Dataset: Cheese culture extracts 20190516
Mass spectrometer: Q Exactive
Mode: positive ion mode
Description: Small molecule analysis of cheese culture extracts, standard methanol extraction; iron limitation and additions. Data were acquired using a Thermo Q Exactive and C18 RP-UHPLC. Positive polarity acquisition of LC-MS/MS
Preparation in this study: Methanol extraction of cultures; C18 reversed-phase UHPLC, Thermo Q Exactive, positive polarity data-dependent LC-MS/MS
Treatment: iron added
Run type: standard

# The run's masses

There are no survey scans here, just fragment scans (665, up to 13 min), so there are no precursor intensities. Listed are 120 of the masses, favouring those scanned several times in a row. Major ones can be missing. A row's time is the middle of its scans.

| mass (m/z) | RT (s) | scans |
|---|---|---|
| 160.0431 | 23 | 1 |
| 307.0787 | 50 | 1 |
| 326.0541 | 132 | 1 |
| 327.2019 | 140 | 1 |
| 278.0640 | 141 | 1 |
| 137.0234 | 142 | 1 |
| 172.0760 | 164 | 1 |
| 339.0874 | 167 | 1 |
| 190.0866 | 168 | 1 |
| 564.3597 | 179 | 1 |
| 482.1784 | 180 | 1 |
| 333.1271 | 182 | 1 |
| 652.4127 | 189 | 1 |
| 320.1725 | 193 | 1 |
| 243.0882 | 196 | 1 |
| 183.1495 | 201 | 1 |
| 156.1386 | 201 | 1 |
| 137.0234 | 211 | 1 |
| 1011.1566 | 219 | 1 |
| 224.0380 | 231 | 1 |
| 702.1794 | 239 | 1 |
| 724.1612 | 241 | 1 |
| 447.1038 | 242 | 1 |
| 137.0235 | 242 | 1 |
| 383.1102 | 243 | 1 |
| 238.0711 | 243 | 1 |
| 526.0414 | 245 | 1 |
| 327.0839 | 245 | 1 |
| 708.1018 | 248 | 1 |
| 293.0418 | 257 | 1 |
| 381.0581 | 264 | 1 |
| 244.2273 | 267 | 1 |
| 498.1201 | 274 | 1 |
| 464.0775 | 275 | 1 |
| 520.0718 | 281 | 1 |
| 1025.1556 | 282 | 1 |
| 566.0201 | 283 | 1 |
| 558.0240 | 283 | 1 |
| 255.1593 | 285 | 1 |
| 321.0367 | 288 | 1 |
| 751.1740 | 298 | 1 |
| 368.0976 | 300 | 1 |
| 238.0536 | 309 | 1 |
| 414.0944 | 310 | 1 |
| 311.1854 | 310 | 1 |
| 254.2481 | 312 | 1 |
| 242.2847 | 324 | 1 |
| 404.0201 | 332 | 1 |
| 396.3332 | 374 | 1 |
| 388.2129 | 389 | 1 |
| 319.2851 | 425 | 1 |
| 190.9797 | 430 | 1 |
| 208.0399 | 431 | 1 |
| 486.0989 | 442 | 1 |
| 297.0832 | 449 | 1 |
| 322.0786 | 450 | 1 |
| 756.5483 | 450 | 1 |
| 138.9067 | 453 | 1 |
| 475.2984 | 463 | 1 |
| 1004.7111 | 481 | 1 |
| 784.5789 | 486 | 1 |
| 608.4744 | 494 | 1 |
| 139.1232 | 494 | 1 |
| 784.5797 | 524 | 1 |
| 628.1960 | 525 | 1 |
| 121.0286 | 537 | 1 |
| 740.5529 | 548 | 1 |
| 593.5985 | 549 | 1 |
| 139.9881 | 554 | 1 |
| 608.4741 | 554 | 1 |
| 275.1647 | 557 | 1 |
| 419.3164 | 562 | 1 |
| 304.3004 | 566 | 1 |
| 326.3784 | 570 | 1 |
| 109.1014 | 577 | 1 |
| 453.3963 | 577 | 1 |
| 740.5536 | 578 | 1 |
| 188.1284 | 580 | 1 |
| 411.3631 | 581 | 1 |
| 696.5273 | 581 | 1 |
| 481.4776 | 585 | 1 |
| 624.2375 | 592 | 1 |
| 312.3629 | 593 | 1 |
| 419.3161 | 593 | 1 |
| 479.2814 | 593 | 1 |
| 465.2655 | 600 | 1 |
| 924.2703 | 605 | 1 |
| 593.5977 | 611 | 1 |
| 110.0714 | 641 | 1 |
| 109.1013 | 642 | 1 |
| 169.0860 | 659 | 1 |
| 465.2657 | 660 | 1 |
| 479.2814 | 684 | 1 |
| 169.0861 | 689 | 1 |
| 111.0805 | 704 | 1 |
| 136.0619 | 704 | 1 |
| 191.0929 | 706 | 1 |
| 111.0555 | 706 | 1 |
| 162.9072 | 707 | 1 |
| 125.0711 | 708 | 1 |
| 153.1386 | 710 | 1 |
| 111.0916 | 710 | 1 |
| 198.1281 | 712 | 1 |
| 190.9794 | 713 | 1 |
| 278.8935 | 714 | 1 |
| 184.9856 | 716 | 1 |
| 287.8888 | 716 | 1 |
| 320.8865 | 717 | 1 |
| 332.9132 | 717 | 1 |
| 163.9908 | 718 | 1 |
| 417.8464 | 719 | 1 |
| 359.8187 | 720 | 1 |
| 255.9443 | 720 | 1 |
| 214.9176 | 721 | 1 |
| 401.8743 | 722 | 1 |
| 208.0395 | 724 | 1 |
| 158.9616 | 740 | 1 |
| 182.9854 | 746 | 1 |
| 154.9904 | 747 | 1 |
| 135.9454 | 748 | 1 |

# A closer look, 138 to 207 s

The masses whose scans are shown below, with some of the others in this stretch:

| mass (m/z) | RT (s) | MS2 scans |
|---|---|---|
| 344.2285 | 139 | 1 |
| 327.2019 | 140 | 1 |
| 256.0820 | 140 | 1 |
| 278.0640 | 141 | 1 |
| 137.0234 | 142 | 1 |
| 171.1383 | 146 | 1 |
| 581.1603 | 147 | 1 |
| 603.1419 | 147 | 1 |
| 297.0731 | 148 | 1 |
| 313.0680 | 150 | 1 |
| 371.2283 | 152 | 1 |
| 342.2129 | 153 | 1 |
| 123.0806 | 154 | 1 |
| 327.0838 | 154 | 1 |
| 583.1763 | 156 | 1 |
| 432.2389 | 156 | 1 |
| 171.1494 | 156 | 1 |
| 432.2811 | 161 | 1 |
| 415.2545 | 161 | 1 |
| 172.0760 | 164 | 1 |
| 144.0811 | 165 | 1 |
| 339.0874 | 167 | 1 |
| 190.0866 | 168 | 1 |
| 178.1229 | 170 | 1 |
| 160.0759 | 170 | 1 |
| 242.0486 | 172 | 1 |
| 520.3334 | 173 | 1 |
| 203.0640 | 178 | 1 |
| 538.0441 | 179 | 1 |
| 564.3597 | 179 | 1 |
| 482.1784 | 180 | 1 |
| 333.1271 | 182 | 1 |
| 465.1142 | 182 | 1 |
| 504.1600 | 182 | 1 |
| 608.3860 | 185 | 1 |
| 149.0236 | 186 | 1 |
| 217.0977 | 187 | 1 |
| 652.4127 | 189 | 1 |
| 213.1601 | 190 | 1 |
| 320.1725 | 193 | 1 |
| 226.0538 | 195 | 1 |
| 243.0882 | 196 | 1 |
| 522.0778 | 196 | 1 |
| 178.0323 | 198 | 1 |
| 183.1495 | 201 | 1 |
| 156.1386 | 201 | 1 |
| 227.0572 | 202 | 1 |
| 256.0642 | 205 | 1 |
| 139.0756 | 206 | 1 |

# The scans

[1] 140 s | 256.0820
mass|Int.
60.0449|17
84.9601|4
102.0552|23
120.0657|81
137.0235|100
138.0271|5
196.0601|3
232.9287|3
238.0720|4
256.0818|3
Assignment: [M+H]+, C11H13NO6, COC(=O)C(CO)N=C(O)c1cccc(O)c1O, methyl 2-[(2,3-dihydroxybenzoyl)amino]-3-hydroxypropanoate [level 2]. (Benzene and substituted derivatives).
Peak formulas, by exact mass:
256.0818 = precursor
238.0720 = C11H12NO5+ (loss of H2O)
137.0235 = C7H5O3+ (loss of C4H9NO3)
120.0657 = C4H10NO3+ (loss of C7H4O3)
102.0552 = C4H8NO2+ (loss of C7H6O4)
60.0449 = C2H6NO+ (loss of C9H8O5)

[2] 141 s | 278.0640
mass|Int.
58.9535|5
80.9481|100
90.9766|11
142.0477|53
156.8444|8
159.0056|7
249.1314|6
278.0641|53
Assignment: Appears at about the same time as scan 1, and the two masses fit one molecule, C11H13NO6, as [M+H]+ there and [M+Na]+ here. So this ion is probably C11H13NNaO6+.

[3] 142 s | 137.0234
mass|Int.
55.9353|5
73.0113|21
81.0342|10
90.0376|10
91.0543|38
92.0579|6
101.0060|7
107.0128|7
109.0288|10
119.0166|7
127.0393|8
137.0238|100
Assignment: Ion formula C7H5O3+; adduct and structure open.

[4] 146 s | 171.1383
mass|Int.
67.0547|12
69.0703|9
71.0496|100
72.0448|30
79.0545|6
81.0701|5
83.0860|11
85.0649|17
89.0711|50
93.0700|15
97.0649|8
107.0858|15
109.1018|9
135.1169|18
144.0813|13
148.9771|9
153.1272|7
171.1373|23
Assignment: Probably FA 10:1, C10H18O2, as [M+H]+. (p = 0.79).
Peak formulas, by exact mass:
171.1373 = precursor
153.1272 = C10H17O+ (loss of H2O)
135.1169 = C10H15+ (loss of 2 H2O)
109.1018 = C8H13+ (loss of C2H6O2)
107.0858 = C8H11+
97.0649 = C6H9O+ (loss of C4H10O)
93.0700 = C7H9+
85.0649 = C5H9O+ (loss of C5H10O)
83.0860 = C6H11+ (loss of C4H8O2)
81.0701 = C6H9+ (loss of C4H10O2)
79.0545 = C6H7+
71.0496 = C4H7O+ (loss of C6H12O)
69.0703 = C5H9+ (loss of C5H10O2)
67.0547 = C5H7+ (loss of C5H12O2)

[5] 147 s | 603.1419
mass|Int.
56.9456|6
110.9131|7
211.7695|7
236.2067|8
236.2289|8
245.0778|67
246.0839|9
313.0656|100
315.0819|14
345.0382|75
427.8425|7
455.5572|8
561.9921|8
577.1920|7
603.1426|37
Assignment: Not annotated.

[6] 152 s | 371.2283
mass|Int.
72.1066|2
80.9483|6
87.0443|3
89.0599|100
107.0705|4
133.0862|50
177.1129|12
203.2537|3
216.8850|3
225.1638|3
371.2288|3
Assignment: C16H34O9, seen as [M+H]+; assigned to Octaethylene glycol, OCCOCCOCCOCCOCCOCCOCCOCCO. (p = 0.92). Likely class: Organooxygen compounds.
Peak formulas, by exact mass:
371.2288 = precursor
177.1129 = C8H17O4+ (loss of C8H18O5)
133.0862 = C6H13O3+
107.0705 = C4H11O3+
89.0599 = C4H9O2+
Ranked candidates for C16H34O9 [M+H]+:
Octaethylene glycol, OCCOCCOCCOCCOCCOCCOCCOCCO 0.92
other 0.08

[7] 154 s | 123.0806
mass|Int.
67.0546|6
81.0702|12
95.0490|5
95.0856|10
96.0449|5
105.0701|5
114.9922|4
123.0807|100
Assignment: Ion formula C8H11O+; adduct and structure open. (p = 1.00).
Peak formulas, by exact mass:
123.0807 = precursor
105.0701 = C8H9+ (loss of H2O)
95.0856 = C7H11+ (loss of CO)
95.0490 = C6H7O+ (loss of C2H4)
81.0702 = C6H9+ (loss of C2H2O)
67.0546 = C5H7+ (loss of C3H4O)

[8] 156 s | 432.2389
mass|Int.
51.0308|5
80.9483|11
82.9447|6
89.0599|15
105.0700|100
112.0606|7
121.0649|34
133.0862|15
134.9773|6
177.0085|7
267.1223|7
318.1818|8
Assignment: Likely formula C24H30O6 ([M+NH4]+, ion C24H34NO6+). (p = 0.71).
Peak formulas, by exact mass:
267.1223 = C14H19O5+ (loss of C10H15NO)
121.0649 = C8H9O+
105.0700 = C8H9+
Ranked candidates for C24H30O6 [M+NH4]+:
Cc1ccc(C2OC3COC(c4ccc(C(C)C)cc4)OC3C(C(O)CO)O2)cc1 (in silico) 0.11
other 0.89

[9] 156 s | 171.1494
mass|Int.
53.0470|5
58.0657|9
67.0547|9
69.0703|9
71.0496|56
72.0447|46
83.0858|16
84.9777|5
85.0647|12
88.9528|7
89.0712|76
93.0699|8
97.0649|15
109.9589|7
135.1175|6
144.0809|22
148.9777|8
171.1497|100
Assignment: Likely formula C9H18N2O ([M+H]+, ion C9H19N2O+). (p = 0.97).
Peak formulas, by exact mass:
171.1497 = precursor
97.0649 = C6H9O+ (loss of C3H10N2)
93.0699 = C7H9+
89.0712 = C3H9N2O+ (loss of C6H10)
85.0647 = C5H9O+ (loss of C4H10N2)
83.0858 = C6H11+ (loss of C3H8N2O)
72.0447 = C3H6NO+ (loss of C6H13N)
71.0496 = C4H7O+ (loss of C5H12N2)
69.0703 = C5H9+ (loss of C4H10N2O)
67.0547 = C5H7+ (loss of C4H12N2O)
58.0657 = C3H8N+ (loss of C6H11NO)
Ranked candidates for C9H18N2O [M+H]+:
3-Cyclohexyl-1,1-dimethylurea, CN(C)C(=O)NC1CCCCC1 0.12
other 0.88

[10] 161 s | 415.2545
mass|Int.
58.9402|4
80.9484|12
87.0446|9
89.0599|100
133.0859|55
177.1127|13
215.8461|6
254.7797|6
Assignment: C18H38O10, seen as [M+H]+; assigned to Nonaethylene glycol, OCCOCCOCCOCCOCCOCCOCCOCCOCCO. (p = 0.91). Likely class: Organooxygen compounds.
Peak formulas, by exact mass:
177.1127 = C8H17O4+
133.0859 = C6H13O3+
89.0599 = C4H9O2+
87.0446 = C4H7O2+
Ranked candidates for C18H38O10 [M+H]+:
Nonaethylene glycol, OCCOCCOCCOCCOCCOCCOCCOCCOCCO 0.91
other 0.09

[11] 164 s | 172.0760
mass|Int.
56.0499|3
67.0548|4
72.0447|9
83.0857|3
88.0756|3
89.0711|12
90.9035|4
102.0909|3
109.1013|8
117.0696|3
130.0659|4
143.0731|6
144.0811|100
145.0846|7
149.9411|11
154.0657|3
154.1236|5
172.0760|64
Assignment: Ion formula C11H10NO+; adduct and structure open. (p = 0.99).
Peak formulas, by exact mass:
172.0760 = precursor
144.0811 = C10H10N+ (loss of CO)
72.0447 = C3H6NO+ (loss of C8H4)

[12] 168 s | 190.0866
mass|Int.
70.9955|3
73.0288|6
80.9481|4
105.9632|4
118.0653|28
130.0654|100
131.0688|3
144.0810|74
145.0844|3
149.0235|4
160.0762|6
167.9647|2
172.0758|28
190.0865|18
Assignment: Likely formula C11H11NO2 ([M+H]+, ion C11H12NO2+). (p = 0.90). Likely class: Indoles and derivatives.
Peak formulas, by exact mass:
190.0865 = precursor
172.0758 = C11H10NO+ (loss of H2O)
160.0762 = C10H10NO+ (loss of CH2O)
144.0810 = C10H10N+ (loss of CH2O2)
130.0654 = C9H8N+ (loss of C2H4O2)
118.0653 = C8H8N+ (loss of C3H4O2)
73.0288 = C3H5O2+ (loss of C8H7N)
Ranked candidates for C11H11NO2 [M+H]+:
2-hydroxy-3-(1H-indol-3-yl)propanal, O=CC(O)Cc1c[nH]c2ccccc12 0.14
2-hydroxy-3-(1H-indol-2-yl)propanal, O=CC(O)Cc1cc2ccccc2[nH]1 0.05
other 0.81

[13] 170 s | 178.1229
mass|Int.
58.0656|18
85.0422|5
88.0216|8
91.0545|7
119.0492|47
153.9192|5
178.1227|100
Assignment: Ion formula C11H16NO+; adduct and structure open. (p = 1.00).
Peak formulas, by exact mass:
178.1227 = precursor
119.0492 = C8H7O+ (loss of C3H9N)
91.0545 = C7H7+ (loss of C4H9NO)
58.0656 = C3H8N+ (loss of C8H8O)
Ranked candidates for C11H16NO [M]+:
(3-formylphenyl)methyl-trimethylazanium, C[N+](C)(C)Cc1cccc(C=O)c1 0.18
(2-formylphenyl)methyl-trimethylazanium, C[N+](C)(C)Cc1ccccc1C=O 0.18
trimethyl(phenacyl)azanium, C[N+](C)(C)CC(=O)c1ccccc1 0.16
(4-formylphenyl)methyl-trimethylazanium, C[N+](C)(C)Cc1ccc(C=O)cc1 0.04
other 0.44

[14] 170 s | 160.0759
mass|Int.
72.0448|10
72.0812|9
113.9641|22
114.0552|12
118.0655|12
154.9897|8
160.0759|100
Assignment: Likely formula C10H9NO ([M+H]+, ion C10H10NO+).

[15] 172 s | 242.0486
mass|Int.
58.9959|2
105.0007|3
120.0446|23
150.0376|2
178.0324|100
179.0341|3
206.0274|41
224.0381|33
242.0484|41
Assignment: Likely formula C10H11NO4S ([M+H]+, ion C10H12NO4S+). (p = 0.98).
Peak formulas, by exact mass:
242.0484 = precursor
224.0381 = C10H10NO3S+ (loss of H2O)
206.0274 = C10H8NO2S+ (loss of 2 H2O)
178.0324 = C9H8NOS+ (loss of CH2O2 + H2O)
120.0446 = C7H6NO+ (loss of C3H6O3S)
Ranked candidates for C10H11NO4S [M+H]+:
O=C(O)c1ccccc1NC(CS)C(=O)O (in silico) 0.08
Oc1ccccc1C1=NC(O)(C(O)O)CS1 (in silico) 0.04
other 0.88

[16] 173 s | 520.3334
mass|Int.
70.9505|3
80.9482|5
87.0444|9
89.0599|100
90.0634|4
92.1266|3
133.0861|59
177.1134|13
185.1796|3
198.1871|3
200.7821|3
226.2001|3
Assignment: Level 2: undecaethylene glycol | C22H46O12 | [M+NH4]+ | OCCOCCOCCOCCOCCOCCOCCOCCOCCOCCOCCO. (Organooxygen compounds).
Peak formulas, by exact mass:
177.1134 = C8H17O4+
133.0861 = C6H13O3+
89.0599 = C4H9O2+
87.0444 = C4H7O2+

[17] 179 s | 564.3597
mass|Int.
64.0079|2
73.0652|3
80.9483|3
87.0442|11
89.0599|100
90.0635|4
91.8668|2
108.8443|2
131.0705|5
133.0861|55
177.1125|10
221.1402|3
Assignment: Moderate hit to dodecaethylene glycol, C(O)COCCOCCOCCOCCOCCOCCOCCOCCOCCOCCOCCO; C24H50O13 as [M+NH4]+. The formula is firmer than the structure. Class: Organic oxygen compounds > Organooxygen compounds.
Peak formulas, by exact mass:
177.1125 = C8H17O4+
133.0861 = C6H13O3+
131.0705 = C6H11O3+
89.0599 = C4H9O2+
87.0442 = C4H7O2+
73.0652 = C4H9O+

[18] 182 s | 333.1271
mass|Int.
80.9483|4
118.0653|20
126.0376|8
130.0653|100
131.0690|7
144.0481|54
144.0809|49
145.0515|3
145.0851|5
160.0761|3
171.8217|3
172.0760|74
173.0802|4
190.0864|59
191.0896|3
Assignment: Ion C17H21N2O3S+; neutral C17H20N2O3S, RDBE 9; structure open.
Peak formulas, by exact mass:
190.0864 = C11H12NO2+ (loss of C6H9NOS)
172.0760 = C11H10NO+ (loss of C6H11NO2S)
144.0809 = C10H10N+ (loss of C7H11NO3S)
144.0481 = C6H10NOS+ (loss of C11H11NO2)
130.0653 = C9H8N+
126.0376 = C6H8NS+
118.0653 = C8H8N+

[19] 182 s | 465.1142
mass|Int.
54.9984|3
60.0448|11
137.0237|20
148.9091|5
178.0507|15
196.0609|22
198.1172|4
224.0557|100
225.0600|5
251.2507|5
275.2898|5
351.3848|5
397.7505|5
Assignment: [M+H]+ of C20H20N2O11; a weak lead is 2,3-dihydroxy-N-benzoylserine dimer, O=C(NC(COC(=O)C(CO)NC(=O)c1cccc(O)c1O)C(=O)O)c1cccc(O)c1O or something close to it. (p = 0.52).
Peak formulas, by exact mass:
224.0557 = C10H10NO5+
196.0609 = C9H10NO4+
178.0507 = C9H8NO3+
137.0237 = C7H5O3+
60.0448 = C2H6NO+
Ranked candidates for C20H20N2O11 [M+H]+:
2,3-dihydroxy-N-benzoylserine dimer, O=C(NC(COC(=O)C(CO)NC(=O)c1cccc(O)c1O)C(=O)O)c1cccc(O)c1O 0.42
other 0.58

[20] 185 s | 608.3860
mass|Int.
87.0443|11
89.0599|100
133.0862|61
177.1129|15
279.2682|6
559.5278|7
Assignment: C26H54O14, seen as [M+NH4]+; assigned to HO-PEG13-OH, OCCOCCOCCOCCOCCOCCOCCOCCOCCOCCOCCOCCOCCO. (p = 0.97). Likely class: Organooxygen compounds.
Peak formulas, by exact mass:
279.2682 = C19H35O+
177.1129 = C8H17O4+
133.0862 = C6H13O3+
89.0599 = C4H9O2+
87.0443 = C4H7O2+
Ranked candidates for C26H54O14 [M+NH4]+:
HO-PEG13-OH, OCCOCCOCCOCCOCCOCCOCCOCCOCCOCCOCCOCCOCCO 0.97
other 0.03

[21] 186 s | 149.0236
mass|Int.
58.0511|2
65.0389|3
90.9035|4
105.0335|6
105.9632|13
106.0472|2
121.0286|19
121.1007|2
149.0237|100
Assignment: Ion formula C8H5O3+; adduct and structure open. (p = 0.99).
Peak formulas, by exact mass:
149.0237 = precursor
121.0286 = C7H5O2+ (loss of CO)
105.0335 = C7H5O+ (loss of CO2)
65.0389 = C5H5+ (loss of C3O3)

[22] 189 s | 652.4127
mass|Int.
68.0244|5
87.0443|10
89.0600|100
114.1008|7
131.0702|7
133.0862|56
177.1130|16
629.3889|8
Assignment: [M+NH4]+ of C28H58O15, probably HO-PEG14-OH, OCCOCCOCCOCCOCCOCCOCCOCCOCCOCCOCCOCCOCCOCCO. (p = 0.85). Likely class: Organooxygen compounds.
Peak formulas, by exact mass:
177.1130 = C8H17O4+
133.0862 = C6H13O3+
131.0702 = C6H11O3+
89.0600 = C4H9O2+
87.0443 = C4H7O2+
Ranked candidates for C28H58O15 [M+NH4]+:
HO-PEG14-OH, OCCOCCOCCOCCOCCOCCOCCOCCOCCOCCOCCOCCOCCOCCO 0.85
other 0.15

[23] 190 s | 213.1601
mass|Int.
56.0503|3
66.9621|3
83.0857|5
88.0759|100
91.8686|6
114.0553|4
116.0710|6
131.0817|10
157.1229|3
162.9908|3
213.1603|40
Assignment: Likely formula C11H20N2O2 ([M+H]+, ion C11H21N2O2+). (p = 0.96). Likely class: Oxazinanes.
Peak formulas, by exact mass:
213.1603 = precursor
131.0817 = C5H11N2O2+ (loss of C6H10)
116.0710 = C5H10NO2+ (loss of C6H11N)
114.0553 = C5H8NO2+ (loss of C6H13N)
88.0759 = C4H10NO+ (loss of C7H11NO)
83.0857 = C6H11+ (loss of C5H10N2O2)
Ranked candidates for C11H20N2O2 [M+H]+:
N-cyclohexylmorpholine-4-carboxamide, O=C(NC1CCCCC1)N1CCOCC1 0.24
other 0.76

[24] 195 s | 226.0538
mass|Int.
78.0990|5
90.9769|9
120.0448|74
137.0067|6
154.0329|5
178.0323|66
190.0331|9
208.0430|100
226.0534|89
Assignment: Likely formula C10H11NO3S ([M+H]+, ion C10H12NO3S+). (p = 0.96).
Peak formulas, by exact mass:
226.0534 = precursor
208.0430 = C10H10NO2S+ (loss of H2O)
190.0331 = C10H8NOS+ (loss of 2 H2O)
178.0323 = C9H8NOS+ (loss of CH4O2)
154.0329 = C7H8NOS+ (loss of C3H4O2)
137.0067 = C7H5OS+ (loss of C3H7NO2)
120.0448 = C7H6NO+ (loss of C3H6O2S)
Ranked candidates for C10H11NO3S [M+H]+:
OCC1N=C(c2ccccc2O)SC1O (in silico) 0.05
Oc1ccccc1C1=NC(C(O)O)CS1 (in silico) 0.04
OCC1(O)CSC(c2ccccc2O)=N1 (in silico) 0.03
other 0.88

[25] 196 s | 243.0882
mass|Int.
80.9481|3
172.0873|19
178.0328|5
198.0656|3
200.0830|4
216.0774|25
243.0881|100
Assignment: C12H10N4O2, seen as [M+H]+; assigned to lumichrome, Cc1cc2nc3[nH]c(=O)[nH]c(=O)c3nc2cc1C. (p = 0.93). Likely class: Pteridines and derivatives.
Peak formulas, by exact mass:
243.0881 = precursor
216.0774 = C11H10N3O2+ (loss of HCN)
200.0830 = C11H10N3O+ (loss of HNCO)
198.0656 = C11H8N3O+ (loss of CH3NO)
172.0873 = C10H10N3+ (loss of C2HNO2)
Ranked candidates for C12H10N4O2 [M+H]+:
lumichrome, Cc1cc2nc3[nH]c(=O)[nH]c(=O)c3nc2cc1C 0.93
other 0.07

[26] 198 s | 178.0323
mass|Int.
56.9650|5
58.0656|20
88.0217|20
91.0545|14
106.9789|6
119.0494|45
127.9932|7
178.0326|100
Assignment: Best ion formula, uncertain: C9H8NOS+. Possibly formed in the source. (p = 0.88).
Peak formulas, by exact mass:
178.0326 = precursor
119.0494 = C8H7O+ (loss of CHNS)
91.0545 = C7H7+ (loss of C2HNOS)

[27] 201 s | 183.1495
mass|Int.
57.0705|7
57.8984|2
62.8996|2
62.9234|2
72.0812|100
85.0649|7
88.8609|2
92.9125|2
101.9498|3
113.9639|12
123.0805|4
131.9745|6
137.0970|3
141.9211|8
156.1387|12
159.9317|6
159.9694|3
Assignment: Likely formula C10H18N2O ([M+H]+, ion C10H19N2O+). (p = 0.94).
Peak formulas, by exact mass:
156.1387 = C9H18NO+ (loss of HCN)
123.0805 = C8H11O+ (loss of C2H8N2)
85.0649 = C5H9O+ (loss of C5H10N2)
72.0812 = C4H10N+ (loss of C6H9NO)
57.0705 = C4H9+ (loss of C6H10N2O)

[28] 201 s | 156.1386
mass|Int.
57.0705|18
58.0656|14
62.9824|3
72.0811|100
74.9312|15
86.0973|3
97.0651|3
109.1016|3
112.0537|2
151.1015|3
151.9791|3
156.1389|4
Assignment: Ion formula C9H18NO+; adduct and structure open. (p = 0.99).
Peak formulas, by exact mass:
156.1389 = precursor
72.0811 = C4H10N+ (loss of C5H8O)
58.0656 = C3H8N+ (loss of C6H10O)
57.0705 = C4H9+ (loss of C5H9NO)
Ranked candidates:
Imagabalin, CCCC(C)CC(N)CC(=O)O as [M+H-H2O]+ 0.25
3-methyl-N-(2-methylprop-2-enyl)butanamide, C=C(C)CNC(=O)CC(C)C as [M+H]+ 0.05
other 0.70

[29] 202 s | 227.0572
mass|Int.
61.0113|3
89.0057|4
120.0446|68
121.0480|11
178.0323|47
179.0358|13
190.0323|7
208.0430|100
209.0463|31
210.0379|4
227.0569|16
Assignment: Likely formula C10H11NO3S ([M+H]+, ion C10H12NO3S+). The selected precursor is its M+1 isotope peak. (p = 0.89)

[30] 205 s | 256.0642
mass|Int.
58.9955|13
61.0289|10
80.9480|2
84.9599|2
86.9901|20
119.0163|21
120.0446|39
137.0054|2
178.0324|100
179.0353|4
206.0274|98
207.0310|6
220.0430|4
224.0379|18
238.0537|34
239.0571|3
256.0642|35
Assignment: Likely formula C11H13NO4S ([M+H]+, ion C11H14NO4S+). (p = 0.98).
Peak formulas, by exact mass:
256.0642 = precursor
238.0537 = C11H12NO3S+ (loss of H2O)
224.0379 = C10H10NO3S+ (loss of CH4O)
220.0430 = C11H10NO2S+ (loss of 2 H2O)
206.0274 = C10H8NO2S+
178.0324 = C9H8NOS+ (loss of C2H6O3)
120.0446 = C7H6NO+ (loss of C4H8O3S)
119.0163 = C4H7O2S+ (loss of C7H7NO2)
86.9901 = C3H3OS+ (loss of C8H11NO3)
61.0289 = C2H5O2+ (loss of C9H9NO2S)
58.9955 = C2H3S+ (loss of C9H11NO4)

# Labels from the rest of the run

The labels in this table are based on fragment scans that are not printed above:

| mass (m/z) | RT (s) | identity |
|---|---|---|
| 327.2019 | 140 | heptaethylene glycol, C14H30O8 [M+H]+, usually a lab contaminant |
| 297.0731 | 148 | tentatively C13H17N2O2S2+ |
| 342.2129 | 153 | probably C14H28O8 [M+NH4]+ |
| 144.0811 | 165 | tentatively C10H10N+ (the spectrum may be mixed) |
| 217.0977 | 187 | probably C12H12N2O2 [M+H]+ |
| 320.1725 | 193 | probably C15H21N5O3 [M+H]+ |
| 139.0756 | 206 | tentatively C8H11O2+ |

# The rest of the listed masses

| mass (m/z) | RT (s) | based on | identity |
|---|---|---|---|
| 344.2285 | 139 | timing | probably [M+NH4]+ of the molecule that gives 327.2019 (heptaethylene glycol), usually a lab contaminant |
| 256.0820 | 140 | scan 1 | putatively methyl 2-[(2,3-dihydroxybenzoyl)amino]-3-hydroxypropanoate, C11H13NO6 [M+H]+ |
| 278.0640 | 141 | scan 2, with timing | probably [M+Na]+ of the molecule that gives 256.0820 (C11H13NO6) |
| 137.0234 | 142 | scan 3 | probably C7H5O3+ |
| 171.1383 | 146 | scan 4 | likely FA 10:1, C10H18O2 [M+H]+ |
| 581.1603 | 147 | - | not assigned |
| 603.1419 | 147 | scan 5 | not assigned |
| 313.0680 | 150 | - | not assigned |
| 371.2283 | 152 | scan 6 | Octaethylene glycol, C16H34O9 [M+H]+, usually a lab contaminant |
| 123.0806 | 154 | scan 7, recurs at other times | C8H11O+ (perhaps background, or a peak's tail) |
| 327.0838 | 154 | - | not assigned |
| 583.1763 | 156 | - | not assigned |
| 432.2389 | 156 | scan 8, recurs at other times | probably C24H30O6 [M+NH4]+ (perhaps background, or a peak's tail) |
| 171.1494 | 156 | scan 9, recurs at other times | probably C9H18N2O [M+H]+ (perhaps background, or a peak's tail) |
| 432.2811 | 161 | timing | probably [M+NH4]+ of the molecule that gives 415.2545 (Nonaethylene glycol), usually a lab contaminant |
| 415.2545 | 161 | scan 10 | Nonaethylene glycol, C18H38O10 [M+H]+, usually a lab contaminant |
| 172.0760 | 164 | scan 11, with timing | probably [M+H-H2O]+ of the molecule that gives 190.0866 (C11H11NO2) |
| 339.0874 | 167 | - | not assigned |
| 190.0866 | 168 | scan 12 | probably C11H11NO2 [M+H]+ |
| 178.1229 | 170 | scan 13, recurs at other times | C11H16NO+ (perhaps background, or a peak's tail) |
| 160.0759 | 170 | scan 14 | probably C10H9NO [M+H]+ |
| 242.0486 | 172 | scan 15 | probably C10H11NO4S [M+H]+ |
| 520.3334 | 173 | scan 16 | putatively undecaethylene glycol, C22H46O12 [M+NH4]+, usually a lab contaminant |
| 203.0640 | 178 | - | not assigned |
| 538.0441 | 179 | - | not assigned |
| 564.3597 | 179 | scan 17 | tentatively dodecaethylene glycol or an isomer, C24H50O13 [M+NH4]+, usually a lab contaminant |
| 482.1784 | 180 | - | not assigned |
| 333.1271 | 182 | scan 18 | C17H21N2O3S+ |
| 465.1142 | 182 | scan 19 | tentatively 2,3-dihydroxy-N-benzoylserine dimer or an isomer, C20H20N2O11 [M+H]+ |
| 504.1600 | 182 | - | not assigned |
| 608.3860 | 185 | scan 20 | HO-PEG13-OH, C26H54O14 [M+NH4]+, usually a lab contaminant |
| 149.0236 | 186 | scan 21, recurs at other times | C8H5O3+ (perhaps background, or a peak's tail) |
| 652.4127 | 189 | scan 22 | likely HO-PEG14-OH, C28H58O15 [M+NH4]+, usually a lab contaminant |
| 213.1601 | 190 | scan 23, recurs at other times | probably C11H20N2O2 [M+H]+ (perhaps background, or a peak's tail) |
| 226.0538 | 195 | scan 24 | probably C10H11NO3S [M+H]+ |
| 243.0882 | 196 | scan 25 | lumichrome, C12H10N4O2 [M+H]+ |
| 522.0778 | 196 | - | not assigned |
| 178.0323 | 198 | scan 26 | tentatively C9H8NOS+ |
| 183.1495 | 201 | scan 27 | probably C10H18N2O [M+H]+ |
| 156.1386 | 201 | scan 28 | C9H18NO+ |
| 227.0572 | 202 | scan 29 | perhaps an isotope peak of C10H12NO3S+ |
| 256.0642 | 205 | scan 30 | probably C11H13NO4S [M+H]+ |

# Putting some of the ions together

- At 140 s, 2 masses probably come from one molecule, heptaethylene glycol (C14H30O8), usually a lab contaminant: 327.2019 [M+H]+ and 344.2285 [M+NH4]+.
- At 140 s, 2 masses probably come from one molecule, putatively methyl 2-[(2,3-dihydroxybenzoyl)amino]-3-hydroxypropanoate (C11H13NO6): 256.0820 [M+H]+ and 278.0640 [M+Na]+.
- At 161 s, 2 masses probably come from one molecule, Nonaethylene glycol (C18H38O10), usually a lab contaminant: 415.2545 [M+H]+ and 432.2811 [M+NH4]+.
- At 168 s, 2 masses probably come from one molecule, C11H11NO2: 190.0866 [M+H]+ and 172.0760 [M+H-H2O]+.